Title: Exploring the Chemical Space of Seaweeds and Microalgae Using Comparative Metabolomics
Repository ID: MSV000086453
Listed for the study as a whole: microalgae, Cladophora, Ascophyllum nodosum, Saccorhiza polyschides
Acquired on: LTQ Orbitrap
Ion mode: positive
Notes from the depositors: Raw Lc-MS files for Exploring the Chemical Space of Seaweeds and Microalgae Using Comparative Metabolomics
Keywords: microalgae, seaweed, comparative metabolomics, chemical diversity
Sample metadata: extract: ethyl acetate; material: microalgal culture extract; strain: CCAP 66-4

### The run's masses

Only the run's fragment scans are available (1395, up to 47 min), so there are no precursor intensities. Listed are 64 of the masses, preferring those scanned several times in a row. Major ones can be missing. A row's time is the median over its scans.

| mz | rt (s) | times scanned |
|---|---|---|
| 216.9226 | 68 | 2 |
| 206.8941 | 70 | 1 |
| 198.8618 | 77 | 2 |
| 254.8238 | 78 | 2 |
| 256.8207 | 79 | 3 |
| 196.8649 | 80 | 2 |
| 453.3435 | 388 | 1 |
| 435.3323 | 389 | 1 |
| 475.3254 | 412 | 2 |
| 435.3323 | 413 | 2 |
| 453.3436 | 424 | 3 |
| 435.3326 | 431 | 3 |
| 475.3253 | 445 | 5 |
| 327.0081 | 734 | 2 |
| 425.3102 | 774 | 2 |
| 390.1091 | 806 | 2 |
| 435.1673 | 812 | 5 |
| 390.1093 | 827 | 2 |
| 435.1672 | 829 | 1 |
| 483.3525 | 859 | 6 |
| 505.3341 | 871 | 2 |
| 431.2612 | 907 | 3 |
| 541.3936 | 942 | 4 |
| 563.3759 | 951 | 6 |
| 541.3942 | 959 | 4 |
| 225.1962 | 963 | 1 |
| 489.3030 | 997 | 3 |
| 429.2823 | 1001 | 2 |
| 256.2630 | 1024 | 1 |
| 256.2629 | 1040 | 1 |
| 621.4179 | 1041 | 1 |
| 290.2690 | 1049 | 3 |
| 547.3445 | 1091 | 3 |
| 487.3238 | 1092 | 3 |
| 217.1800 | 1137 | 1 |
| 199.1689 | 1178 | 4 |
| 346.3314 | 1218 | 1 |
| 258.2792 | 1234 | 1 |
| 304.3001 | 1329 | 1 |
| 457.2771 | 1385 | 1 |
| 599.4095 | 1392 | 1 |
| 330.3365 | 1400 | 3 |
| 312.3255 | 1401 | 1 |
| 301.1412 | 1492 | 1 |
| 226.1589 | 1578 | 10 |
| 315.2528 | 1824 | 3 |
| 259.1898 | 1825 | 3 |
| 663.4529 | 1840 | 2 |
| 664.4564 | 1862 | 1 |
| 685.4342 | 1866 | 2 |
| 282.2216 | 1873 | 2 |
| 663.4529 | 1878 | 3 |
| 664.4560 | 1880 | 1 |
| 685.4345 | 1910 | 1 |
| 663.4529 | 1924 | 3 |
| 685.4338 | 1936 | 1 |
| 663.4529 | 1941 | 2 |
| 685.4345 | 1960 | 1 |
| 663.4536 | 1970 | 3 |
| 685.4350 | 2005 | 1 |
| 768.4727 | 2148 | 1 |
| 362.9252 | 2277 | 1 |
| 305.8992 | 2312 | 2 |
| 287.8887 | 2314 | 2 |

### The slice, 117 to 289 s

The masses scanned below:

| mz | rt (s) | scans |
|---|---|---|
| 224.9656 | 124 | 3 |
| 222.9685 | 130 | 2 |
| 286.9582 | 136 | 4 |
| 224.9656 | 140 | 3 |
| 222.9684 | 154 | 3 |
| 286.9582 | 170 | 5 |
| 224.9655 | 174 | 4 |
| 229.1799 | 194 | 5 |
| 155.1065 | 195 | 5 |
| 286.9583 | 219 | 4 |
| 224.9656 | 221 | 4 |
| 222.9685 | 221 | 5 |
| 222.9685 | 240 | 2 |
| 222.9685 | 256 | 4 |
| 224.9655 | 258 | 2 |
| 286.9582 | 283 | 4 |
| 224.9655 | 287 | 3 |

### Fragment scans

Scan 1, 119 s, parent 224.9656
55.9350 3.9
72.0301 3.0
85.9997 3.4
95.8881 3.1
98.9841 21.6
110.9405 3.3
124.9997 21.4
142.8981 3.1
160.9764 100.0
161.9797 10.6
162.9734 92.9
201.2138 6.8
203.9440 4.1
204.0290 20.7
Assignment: Likely inorganic or metal-containing ion.

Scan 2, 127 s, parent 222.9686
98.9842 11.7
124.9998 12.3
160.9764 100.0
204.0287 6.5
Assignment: Tentative composition C4H10Cl2O4P+. Likely class: Organic phosphoric acids and derivatives. Possibly formed in the source.

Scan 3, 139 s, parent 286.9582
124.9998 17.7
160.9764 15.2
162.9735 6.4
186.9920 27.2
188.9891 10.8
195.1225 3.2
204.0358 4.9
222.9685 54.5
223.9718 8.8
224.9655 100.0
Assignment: Tentative composition C6H13Cl3O4P+. The selected precursor is its M+2 isotope peak.

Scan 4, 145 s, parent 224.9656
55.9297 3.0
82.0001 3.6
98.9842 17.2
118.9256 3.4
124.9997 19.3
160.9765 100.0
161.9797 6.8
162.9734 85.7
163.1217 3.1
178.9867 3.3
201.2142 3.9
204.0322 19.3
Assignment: Likely inorganic or metal-containing ion.

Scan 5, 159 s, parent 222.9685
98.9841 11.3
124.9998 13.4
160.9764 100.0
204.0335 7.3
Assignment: Tentative composition C4H10Cl2O4P+. Likely class: Organic phosphoric acids and derivatives. Possibly formed in the source.

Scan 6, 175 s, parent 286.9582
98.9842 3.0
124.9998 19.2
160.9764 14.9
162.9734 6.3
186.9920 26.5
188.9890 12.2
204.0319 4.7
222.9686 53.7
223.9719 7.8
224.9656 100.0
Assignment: Tentative composition C6H13Cl3O4P+. The selected precursor is its M+2 isotope peak.

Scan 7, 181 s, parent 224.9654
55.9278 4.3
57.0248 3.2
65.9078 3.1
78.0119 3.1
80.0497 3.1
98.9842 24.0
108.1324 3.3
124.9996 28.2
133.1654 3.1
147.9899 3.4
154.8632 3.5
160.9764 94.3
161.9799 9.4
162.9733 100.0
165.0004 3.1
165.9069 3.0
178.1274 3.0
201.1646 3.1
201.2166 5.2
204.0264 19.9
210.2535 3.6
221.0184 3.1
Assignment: Likely inorganic or metal-containing ion.

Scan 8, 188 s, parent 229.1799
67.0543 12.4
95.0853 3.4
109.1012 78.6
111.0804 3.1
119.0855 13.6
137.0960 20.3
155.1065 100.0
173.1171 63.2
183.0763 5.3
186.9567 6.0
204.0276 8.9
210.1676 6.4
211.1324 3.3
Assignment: Likely formula C13H24O3 ([M+H]+, ion C13H25O3+).
Fragment ions:
- 67.0543 C5H7+
- 109.1012 C8H13+
- 119.0855 C9H11+
- 155.1065 C9H15O2+
- 173.1171 C9H17O3+

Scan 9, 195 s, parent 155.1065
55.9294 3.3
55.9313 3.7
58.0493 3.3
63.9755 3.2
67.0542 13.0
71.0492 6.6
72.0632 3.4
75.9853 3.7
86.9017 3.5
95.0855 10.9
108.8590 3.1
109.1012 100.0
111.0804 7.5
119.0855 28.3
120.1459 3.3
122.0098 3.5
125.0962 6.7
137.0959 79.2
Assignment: The ion is C9H15O2+.
Fragment ions:
- 67.0542 C5H7+
- 71.0492 C4H7O+
- 95.0855 C7H11+
- 109.1012 C8H13+
- 111.0804 C7H11O+
- 119.0855 C9H11+
- 125.0962 C8H13O+
- 137.0959 C9H13O+

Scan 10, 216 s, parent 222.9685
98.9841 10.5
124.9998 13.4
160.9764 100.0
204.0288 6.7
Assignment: Tentative composition C4H10Cl2O4P+. Likely class: Organic phosphoric acids and derivatives. Possibly formed in the source.

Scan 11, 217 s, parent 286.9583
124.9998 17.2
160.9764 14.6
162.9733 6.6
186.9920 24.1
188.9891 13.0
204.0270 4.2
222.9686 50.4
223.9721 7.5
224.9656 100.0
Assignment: Tentative composition C6H13Cl3O4P+. The selected precursor is its M+2 isotope peak.

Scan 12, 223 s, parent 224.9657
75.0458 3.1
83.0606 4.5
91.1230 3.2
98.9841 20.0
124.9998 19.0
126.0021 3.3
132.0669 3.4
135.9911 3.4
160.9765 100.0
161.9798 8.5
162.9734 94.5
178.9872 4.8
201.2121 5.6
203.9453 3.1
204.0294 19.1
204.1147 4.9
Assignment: Likely inorganic or metal-containing ion.

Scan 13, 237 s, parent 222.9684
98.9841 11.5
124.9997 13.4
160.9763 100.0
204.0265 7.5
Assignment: Tentative composition C4H10Cl2O4P+. Likely class: Organic phosphoric acids and derivatives. Possibly formed in the source.

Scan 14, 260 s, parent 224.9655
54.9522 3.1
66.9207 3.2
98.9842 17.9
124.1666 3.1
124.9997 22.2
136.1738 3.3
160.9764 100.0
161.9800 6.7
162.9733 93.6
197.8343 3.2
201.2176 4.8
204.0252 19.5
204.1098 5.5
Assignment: Likely inorganic or metal-containing ion.

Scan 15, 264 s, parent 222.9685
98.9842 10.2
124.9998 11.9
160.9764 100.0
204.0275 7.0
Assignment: The ion is C4H10Cl2O4P+. Possibly formed in the source.

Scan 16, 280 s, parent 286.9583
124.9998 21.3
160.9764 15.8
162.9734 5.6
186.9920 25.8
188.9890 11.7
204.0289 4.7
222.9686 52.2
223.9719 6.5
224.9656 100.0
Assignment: Tentative composition C6H13Cl3O4P+. The selected precursor is its M+2 isotope peak.

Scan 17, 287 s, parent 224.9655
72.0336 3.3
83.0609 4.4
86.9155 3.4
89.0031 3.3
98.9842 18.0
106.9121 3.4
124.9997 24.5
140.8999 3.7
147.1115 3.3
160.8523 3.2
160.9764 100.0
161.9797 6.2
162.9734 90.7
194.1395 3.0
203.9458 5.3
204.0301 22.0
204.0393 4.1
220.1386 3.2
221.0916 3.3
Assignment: Likely inorganic or metal-containing ion.

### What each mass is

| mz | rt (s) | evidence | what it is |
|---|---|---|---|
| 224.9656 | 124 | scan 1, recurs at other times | probably an inorganic or metal-containing ion (perhaps background, or a peak's tail) |
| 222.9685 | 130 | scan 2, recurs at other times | tentatively C4H10Cl2O4P+ (perhaps background, or a peak's tail) |
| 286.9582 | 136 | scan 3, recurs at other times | perhaps an isotope peak of C6H13Cl3O4P+ (perhaps background, or a peak's tail) |
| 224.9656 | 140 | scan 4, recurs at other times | probably an inorganic or metal-containing ion (perhaps background, or a peak's tail) |
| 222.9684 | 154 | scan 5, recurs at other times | tentatively C4H10Cl2O4P+ (perhaps background, or a peak's tail) |
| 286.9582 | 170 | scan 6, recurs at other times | perhaps an isotope peak of C6H13Cl3O4P+ (perhaps background, or a peak's tail) |
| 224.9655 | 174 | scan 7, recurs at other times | probably an inorganic or metal-containing ion (perhaps background, or a peak's tail) |
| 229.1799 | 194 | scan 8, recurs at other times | probably C13H24O3 [M+H]+ (perhaps background, or a peak's tail) |
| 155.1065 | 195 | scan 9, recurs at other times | C9H15O2+ (perhaps background, or a peak's tail) |
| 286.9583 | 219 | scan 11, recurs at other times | perhaps an isotope peak of C6H13Cl3O4P+ (perhaps background, or a peak's tail) |
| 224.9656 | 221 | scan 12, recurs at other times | probably an inorganic or metal-containing ion (perhaps background, or a peak's tail) |
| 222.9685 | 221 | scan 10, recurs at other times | tentatively C4H10Cl2O4P+ (perhaps background, or a peak's tail) |
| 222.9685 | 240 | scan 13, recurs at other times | tentatively C4H10Cl2O4P+ (perhaps background, or a peak's tail) |
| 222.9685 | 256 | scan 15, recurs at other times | probably C4H10Cl2O4P+ (perhaps background, or a peak's tail) |
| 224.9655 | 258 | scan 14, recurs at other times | probably an inorganic or metal-containing ion (perhaps background, or a peak's tail) |
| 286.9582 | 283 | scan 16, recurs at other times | perhaps an isotope peak of C6H13Cl3O4P+ (perhaps background, or a peak's tail) |
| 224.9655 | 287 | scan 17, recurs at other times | probably an inorganic or metal-containing ion (perhaps background, or a peak's tail) |